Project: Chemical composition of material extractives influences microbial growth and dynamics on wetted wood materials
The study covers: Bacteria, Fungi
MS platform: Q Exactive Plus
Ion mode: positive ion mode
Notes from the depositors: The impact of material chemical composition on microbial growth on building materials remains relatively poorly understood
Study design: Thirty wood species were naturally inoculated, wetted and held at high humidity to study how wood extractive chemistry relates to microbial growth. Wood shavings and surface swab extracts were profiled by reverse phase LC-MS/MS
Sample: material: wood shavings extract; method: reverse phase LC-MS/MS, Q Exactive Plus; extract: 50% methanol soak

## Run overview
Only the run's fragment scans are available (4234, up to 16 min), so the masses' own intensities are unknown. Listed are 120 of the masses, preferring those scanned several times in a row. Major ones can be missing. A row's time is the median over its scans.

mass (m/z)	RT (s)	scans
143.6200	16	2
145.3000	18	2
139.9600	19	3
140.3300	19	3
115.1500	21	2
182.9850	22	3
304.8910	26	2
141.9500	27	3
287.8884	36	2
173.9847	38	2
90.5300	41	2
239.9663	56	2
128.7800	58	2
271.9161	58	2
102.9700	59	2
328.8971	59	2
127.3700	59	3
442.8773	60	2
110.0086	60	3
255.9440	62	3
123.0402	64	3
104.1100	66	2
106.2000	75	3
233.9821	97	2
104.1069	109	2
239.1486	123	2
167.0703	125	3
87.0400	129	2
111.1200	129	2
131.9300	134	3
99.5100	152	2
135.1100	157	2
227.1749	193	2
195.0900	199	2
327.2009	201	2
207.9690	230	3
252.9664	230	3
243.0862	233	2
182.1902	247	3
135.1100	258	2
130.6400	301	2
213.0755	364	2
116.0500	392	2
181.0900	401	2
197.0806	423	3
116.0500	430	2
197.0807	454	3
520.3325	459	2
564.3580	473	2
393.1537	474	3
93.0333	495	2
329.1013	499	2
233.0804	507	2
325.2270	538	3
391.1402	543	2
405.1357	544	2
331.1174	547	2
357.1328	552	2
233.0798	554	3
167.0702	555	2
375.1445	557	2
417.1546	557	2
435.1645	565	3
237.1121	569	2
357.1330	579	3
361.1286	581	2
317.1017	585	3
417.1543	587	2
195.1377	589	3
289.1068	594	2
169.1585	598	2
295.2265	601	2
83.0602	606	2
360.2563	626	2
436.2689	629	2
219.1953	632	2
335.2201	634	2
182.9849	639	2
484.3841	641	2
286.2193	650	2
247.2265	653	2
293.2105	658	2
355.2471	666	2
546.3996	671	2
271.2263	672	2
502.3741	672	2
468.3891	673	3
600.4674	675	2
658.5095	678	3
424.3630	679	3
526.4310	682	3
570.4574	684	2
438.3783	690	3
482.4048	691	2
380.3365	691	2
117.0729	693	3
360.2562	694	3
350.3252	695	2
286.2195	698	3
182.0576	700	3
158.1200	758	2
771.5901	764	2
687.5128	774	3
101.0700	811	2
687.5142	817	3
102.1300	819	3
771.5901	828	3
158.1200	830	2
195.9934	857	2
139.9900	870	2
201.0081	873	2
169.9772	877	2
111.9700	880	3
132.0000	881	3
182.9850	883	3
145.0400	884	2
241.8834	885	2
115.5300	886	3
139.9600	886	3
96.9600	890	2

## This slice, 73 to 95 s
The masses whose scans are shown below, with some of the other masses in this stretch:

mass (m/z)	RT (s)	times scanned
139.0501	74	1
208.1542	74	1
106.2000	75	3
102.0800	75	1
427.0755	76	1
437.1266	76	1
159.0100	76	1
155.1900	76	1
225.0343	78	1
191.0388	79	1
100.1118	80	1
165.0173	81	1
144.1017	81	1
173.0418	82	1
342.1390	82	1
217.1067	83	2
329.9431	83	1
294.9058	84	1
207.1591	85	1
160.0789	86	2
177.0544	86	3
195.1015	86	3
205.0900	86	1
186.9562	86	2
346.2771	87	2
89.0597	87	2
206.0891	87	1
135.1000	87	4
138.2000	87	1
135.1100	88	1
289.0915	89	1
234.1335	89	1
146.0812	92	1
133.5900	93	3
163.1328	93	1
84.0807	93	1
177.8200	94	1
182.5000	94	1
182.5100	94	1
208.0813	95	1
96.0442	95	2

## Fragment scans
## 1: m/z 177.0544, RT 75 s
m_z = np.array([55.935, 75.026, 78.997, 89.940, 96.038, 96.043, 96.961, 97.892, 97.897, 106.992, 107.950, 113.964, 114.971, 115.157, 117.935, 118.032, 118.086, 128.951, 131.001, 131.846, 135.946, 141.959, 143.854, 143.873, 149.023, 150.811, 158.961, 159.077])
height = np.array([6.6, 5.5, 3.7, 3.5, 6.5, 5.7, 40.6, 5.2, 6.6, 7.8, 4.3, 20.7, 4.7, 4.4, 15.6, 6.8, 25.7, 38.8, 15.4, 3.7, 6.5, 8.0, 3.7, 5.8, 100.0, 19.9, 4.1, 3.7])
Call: [M+H-H2O]+ of C10H10O4; probably Monoethyl phthalate, CCOC(=O)c1ccccc1C(=O)O or a near isomer. Some main peaks are unassigned, so the spectrum may be mixed.

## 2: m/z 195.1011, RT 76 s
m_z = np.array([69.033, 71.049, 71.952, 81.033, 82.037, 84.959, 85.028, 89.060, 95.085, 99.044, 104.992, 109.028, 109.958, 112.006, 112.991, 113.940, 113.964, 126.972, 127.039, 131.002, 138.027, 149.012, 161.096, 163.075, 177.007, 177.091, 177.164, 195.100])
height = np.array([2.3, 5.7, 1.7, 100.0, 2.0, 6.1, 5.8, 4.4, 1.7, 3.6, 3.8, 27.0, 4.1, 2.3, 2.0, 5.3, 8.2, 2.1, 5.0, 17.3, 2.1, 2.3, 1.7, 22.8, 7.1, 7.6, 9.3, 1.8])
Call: Ion C11H15O3+, likely [M+H]+ of C11H14O3; structure open. Estimated probability 0.79.
Annotated peaks: 195.100 C11H15O3+ (precursor); 177.091 C11H13O2+ loss of H2O; 163.075 C10H11O2+ loss of CH4O; 127.039 C6H7O3+ loss of C5H8; 109.028 C6H5O2+ loss of C5H10O; 85.028 C4H5O2+ loss of C7H10O; 81.033 C5H5O+ loss of C6H10O2; 71.049 C4H7O+ loss of C7H8O2

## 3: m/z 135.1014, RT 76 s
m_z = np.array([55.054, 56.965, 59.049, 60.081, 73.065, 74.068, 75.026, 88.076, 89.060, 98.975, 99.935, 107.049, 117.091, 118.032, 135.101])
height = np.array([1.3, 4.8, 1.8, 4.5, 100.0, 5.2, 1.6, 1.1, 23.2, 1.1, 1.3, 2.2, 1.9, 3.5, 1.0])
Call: Likely 2-(2-Ethoxyethoxy)ethanol, CCOCCOCCO (C6H14O3, [M+H]+). Estimated probability 0.80.
Chance of each structure for C6H14O3 [M+H]+: 80% 2-(2-Ethoxyethoxy)ethanol, CCOCCOCCO; 20% none of these
Annotated peaks: 135.101 C6H15O3+ (precursor); 89.060 C4H9O2+ loss of C2H6O; 73.065 C4H9O+ (piece *CCOCC)

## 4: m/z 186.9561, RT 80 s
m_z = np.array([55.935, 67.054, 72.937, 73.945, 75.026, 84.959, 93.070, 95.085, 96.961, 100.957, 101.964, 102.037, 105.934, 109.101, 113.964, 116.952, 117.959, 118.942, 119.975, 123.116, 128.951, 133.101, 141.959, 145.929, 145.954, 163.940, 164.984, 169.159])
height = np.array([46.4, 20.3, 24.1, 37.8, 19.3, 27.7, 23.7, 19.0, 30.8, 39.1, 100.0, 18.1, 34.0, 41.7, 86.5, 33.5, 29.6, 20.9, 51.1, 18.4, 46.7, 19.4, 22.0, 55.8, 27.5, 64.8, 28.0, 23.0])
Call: Reads as inorganic or metal-containing ion. Estimated probability 0.80.

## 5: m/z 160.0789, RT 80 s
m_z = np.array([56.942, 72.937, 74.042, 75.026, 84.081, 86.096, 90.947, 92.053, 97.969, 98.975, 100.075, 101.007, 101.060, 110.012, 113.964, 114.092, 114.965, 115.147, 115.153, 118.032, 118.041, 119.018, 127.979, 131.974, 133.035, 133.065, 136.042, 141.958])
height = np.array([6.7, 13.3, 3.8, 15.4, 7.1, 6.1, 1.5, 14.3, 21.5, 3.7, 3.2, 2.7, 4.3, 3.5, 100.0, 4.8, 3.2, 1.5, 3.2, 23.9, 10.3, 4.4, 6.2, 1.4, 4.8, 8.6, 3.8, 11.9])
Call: Neutral losses: C3H6 to 118.032. Low-mass fragments fit 86.096 C5H12N+, 84.081 C5H10N+.

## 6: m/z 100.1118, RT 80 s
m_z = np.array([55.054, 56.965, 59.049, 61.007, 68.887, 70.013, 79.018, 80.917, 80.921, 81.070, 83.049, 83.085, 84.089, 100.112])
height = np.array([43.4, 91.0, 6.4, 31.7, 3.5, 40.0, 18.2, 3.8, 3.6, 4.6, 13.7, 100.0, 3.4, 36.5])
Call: Ion formula C6H14N+; adduct and structure open.

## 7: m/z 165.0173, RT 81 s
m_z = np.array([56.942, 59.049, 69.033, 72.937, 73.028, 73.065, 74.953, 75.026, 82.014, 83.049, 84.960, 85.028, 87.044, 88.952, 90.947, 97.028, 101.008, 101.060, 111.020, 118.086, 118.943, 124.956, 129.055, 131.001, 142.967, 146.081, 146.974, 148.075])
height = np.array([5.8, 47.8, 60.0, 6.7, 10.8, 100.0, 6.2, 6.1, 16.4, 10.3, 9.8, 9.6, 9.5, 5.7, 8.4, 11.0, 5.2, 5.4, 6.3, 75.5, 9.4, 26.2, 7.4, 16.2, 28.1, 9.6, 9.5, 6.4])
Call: Low-mass fragments fit 87.044 C4H7O2+, 73.028 C3H5O2+.

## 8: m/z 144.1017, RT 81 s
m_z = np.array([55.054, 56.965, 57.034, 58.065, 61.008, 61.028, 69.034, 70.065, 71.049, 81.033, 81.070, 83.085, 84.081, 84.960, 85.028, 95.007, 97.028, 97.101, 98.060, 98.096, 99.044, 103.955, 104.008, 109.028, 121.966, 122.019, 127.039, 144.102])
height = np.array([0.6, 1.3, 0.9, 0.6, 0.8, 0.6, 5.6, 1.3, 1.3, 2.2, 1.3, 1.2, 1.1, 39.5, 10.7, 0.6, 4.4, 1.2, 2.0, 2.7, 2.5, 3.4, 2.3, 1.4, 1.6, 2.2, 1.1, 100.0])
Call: Ion formula C7H14NO2+; adduct and structure open.

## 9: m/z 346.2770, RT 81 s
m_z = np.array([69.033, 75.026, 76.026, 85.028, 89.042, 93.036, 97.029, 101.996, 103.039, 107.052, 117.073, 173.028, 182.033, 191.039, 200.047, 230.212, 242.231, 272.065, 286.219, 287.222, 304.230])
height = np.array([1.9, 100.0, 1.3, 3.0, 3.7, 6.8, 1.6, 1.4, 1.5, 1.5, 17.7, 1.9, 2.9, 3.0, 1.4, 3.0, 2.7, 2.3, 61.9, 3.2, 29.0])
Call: Neutral losses: C3H6 to 304.230. Tentative formulas, best first: C19H40NO2S+ 0.13.

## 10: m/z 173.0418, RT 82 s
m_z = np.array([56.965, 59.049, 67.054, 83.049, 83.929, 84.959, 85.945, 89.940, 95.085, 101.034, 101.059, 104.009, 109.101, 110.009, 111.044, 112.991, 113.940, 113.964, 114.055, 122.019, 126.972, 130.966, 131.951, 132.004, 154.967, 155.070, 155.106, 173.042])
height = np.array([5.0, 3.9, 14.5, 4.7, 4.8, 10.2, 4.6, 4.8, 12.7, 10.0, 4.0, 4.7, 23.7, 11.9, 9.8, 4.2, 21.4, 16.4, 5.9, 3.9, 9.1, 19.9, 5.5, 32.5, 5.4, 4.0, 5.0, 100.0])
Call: Low-mass fragments fit 59.049 C3H7O+.

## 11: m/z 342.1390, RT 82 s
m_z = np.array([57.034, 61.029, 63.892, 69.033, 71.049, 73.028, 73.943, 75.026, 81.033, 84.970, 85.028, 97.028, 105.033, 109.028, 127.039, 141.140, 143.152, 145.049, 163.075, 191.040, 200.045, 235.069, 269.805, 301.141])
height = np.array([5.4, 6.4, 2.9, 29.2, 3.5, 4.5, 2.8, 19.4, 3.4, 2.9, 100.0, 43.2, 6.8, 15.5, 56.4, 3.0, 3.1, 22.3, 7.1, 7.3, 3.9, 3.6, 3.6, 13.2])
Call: Ion C12H24NO10+, likely [M+NH4]+ of C12H20O10; structure open. Estimated probability 0.92.
Chance of each structure for C12H20O10 [M+NH4]+: 11% bis-fructose 2',1:2,1'-dianhydride, OCC1OC2(COC3(CO2)OC(CO)C(O)C3O)C(O)C1O; 10% OCC1OC(O)C(O)C(O)C1OC1OC2COC(C2O)C1O; 10% OCC1OC2OCC3(OCC(O)C(O)C3O)OC2C(O)C1O; 10% OCC1OC2OC3C(OC(CO)C(O)C3O)OC2C(O)C1O; 9% OCC1OC2OCC3(OC(CO)C(O)C3O)OC2C(O)C1O; 50% none of these
Annotated peaks: 163.075 C10H11O2+; 145.049 C6H9O4+ loss of C6H15NO6; 127.039 C6H7O3+; 109.028 C6H5O2+; 105.033 C7H5O+; 97.028 C5H5O2+; 85.028 C4H5O2+; 73.028 C3H5O2+; 69.033 C4H5O+; 61.029 C2H5O2+; 57.034 C3H5O+

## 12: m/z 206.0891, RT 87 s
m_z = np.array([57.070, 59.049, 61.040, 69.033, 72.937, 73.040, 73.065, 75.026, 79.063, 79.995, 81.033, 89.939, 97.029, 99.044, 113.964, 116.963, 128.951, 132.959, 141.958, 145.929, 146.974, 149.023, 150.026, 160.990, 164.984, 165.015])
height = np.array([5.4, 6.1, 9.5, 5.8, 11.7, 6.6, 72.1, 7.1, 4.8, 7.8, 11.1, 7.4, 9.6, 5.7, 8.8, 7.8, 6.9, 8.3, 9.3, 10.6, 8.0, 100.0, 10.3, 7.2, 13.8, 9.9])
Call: Tentative composition C12H13O3+. The selected precursor is its M+1 isotope peak. Estimated probability 0.64.

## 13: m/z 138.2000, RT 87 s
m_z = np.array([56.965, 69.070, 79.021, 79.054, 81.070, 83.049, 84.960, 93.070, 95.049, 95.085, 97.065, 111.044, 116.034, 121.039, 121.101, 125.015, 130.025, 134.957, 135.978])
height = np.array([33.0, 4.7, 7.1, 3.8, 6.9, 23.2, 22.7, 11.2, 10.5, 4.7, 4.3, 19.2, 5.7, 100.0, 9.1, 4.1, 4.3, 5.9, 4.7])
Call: Unknown.

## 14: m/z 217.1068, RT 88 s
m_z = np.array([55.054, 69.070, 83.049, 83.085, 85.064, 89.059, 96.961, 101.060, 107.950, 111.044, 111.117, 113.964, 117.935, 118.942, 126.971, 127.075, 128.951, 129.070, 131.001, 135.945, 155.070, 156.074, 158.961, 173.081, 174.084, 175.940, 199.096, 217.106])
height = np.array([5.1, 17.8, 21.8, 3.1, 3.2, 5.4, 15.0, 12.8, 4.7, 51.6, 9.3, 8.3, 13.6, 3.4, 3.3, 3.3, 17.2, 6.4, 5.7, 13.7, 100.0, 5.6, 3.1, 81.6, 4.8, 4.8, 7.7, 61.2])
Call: Ion formula C10H17O5+; adduct and structure open. Estimated probability 0.99.
Annotated peaks: 217.106 C10H17O5+ (precursor); 199.096 C10H15O4+ loss of H2O; 173.081 C8H13O4+ loss of C2H4O; 155.070 C8H11O3+ loss of C2H6O2; 111.117 C8H15+ loss of C2H2O5; 111.044 C6H7O2+ loss of C4H10O3; 101.060 C5H9O2+ loss of C5H8O3; 89.059 C4H9O2+ loss of C6H8O3; 83.049 C5H7O+ loss of C5H10O4; 69.070 C5H9+ loss of C5H8O5; 55.054 C4H7+ loss of C6H10O5

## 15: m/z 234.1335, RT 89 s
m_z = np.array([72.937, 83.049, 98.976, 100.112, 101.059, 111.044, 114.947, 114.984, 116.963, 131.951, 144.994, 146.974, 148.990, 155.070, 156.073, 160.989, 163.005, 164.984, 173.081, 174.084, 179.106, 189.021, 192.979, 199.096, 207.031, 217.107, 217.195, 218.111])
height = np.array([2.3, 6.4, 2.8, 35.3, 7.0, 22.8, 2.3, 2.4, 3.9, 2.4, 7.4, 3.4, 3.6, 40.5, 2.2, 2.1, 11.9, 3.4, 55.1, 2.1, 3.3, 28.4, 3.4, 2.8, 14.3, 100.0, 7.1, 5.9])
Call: Ion formula C10H20NO5+; adduct and structure open. Estimated probability 1.00.
Annotated peaks: 217.107 C10H17O5+ loss of NH3; 173.081 C8H13O4+ loss of C2H7NO; 155.070 C8H11O3+; 111.044 C6H7O2+; 101.059 C5H9O2+ loss of C5H11NO3; 83.049 C5H7O+ loss of C5H13NO4

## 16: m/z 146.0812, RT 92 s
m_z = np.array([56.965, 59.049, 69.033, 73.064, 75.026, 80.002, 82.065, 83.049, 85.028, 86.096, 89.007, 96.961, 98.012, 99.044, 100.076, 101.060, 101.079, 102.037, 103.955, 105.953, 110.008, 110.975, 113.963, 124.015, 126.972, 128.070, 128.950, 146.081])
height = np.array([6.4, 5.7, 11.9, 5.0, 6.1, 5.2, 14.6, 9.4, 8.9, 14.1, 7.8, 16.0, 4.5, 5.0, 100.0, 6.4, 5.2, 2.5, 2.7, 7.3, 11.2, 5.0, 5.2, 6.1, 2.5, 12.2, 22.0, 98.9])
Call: Ion C6H12NO3+, likely [M+H]+ of C6H11NO3; structure open. Estimated probability 0.91.
Annotated peaks: 146.081 C6H12NO3+ (precursor); 128.070 C6H10NO2+ loss of H2O; 101.060 C5H9O2+ loss of CH3NO; 100.076 C5H10NO+ loss of CH2O2; 99.044 C5H7O2+ loss of CH5NO; 85.028 C4H5O2+ loss of C2H7NO; 83.049 C5H7O+ loss of CH5NO2; 82.065 C5H8N+ loss of CH2O2 + H2O; 73.064 C4H9O+ loss of C2H3NO2; 69.033 C4H5O+ loss of C2H7NO2; 59.049 C3H7O+ loss of C3H5NO2

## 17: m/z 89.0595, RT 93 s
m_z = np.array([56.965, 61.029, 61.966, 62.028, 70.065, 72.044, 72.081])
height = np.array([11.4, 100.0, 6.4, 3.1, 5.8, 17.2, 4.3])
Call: [M+H]+ of C4H8O2; a weak lead is Ethyl acetate, CCOC(C)=O or something close to it. Estimated probability 0.51.
Chance of each structure for C4H8O2 [M+H]+: 42% Ethyl acetate, CCOC(C)=O; 58% none of these
Annotated peaks: 61.029 C2H5O2+ loss of C2H4

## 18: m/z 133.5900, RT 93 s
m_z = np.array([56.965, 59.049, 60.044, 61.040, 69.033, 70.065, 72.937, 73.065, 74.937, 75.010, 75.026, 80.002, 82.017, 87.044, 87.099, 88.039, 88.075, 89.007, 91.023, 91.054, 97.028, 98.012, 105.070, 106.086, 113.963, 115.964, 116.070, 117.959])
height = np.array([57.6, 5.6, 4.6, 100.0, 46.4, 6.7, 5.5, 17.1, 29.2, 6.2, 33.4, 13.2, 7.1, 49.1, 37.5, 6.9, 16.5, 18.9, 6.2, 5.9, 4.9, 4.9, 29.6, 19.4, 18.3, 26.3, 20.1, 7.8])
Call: No confident match or formula.

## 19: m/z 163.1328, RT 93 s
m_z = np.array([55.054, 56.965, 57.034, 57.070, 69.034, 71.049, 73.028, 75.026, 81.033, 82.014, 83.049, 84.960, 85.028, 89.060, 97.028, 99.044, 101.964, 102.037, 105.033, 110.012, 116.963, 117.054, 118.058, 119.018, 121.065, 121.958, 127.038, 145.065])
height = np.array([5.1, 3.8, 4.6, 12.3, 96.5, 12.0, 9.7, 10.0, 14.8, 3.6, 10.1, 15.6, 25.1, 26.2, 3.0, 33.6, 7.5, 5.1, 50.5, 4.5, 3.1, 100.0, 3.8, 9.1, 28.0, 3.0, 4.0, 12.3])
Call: Ion C8H19O3+, likely [M+H]+ of C8H18O3; structure open.

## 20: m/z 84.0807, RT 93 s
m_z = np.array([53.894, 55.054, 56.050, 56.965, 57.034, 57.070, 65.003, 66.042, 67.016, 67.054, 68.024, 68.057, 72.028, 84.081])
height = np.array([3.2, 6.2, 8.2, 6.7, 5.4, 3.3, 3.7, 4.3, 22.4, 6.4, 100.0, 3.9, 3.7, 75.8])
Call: Tentative composition C5H10N+.

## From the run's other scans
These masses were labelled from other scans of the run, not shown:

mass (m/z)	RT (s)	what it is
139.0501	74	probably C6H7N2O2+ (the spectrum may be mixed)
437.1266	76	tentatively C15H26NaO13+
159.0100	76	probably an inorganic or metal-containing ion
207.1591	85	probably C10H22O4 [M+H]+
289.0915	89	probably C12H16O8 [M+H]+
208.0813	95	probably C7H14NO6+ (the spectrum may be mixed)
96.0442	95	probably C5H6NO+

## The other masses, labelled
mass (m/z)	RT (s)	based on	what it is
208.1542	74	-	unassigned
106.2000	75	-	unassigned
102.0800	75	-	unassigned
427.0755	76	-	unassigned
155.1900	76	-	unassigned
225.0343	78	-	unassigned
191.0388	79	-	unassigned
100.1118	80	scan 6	probably C6H14N+
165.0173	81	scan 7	unassigned
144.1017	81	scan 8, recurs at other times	probably C7H14NO2+ (perhaps background, or a peak's tail)
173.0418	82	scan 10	unassigned
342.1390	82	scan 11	probably C12H20O10 [M+NH4]+
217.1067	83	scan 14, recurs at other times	C10H17O5+ (perhaps background, or a peak's tail)
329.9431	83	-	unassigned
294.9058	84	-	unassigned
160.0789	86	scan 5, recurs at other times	unassigned (perhaps background, or a peak's tail)
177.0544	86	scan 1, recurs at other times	likely Monoethyl phthalate or an isomer, C10H10O4 [M+H-H2O]+ (the spectrum may be mixed), usually a lab contaminant (perhaps background, or a peak's tail)
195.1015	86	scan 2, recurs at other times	probably C11H14O3 [M+H]+ (perhaps background, or a peak's tail)
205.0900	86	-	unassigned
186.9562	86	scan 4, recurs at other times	probably an inorganic or metal-containing ion (perhaps background, or a peak's tail)
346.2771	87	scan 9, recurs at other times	unassigned (perhaps background, or a peak's tail)
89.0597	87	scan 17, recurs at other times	tentatively Ethyl acetate or an isomer, C4H8O2 [M+H]+, usually a lab contaminant (perhaps background, or a peak's tail)
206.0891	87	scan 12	perhaps an isotope peak of C12H13O3+
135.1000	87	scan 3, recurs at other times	likely 2-(2-Ethoxyethoxy)ethanol, C6H14O3 [M+H]+, usually a lab contaminant (perhaps background, or a peak's tail)
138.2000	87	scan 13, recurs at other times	unassigned (perhaps background, or a peak's tail)
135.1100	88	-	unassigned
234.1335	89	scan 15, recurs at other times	C10H20NO5+ (perhaps background, or a peak's tail)
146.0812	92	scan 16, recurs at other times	probably C6H11NO3 [M+H]+ (perhaps background, or a peak's tail)
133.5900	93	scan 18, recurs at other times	unassigned (perhaps background, or a peak's tail)
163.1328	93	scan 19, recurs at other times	probably C8H18O3 [M+H]+ (perhaps background, or a peak's tail)
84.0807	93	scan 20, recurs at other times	tentatively C5H10N+ (perhaps background, or a peak's tail)
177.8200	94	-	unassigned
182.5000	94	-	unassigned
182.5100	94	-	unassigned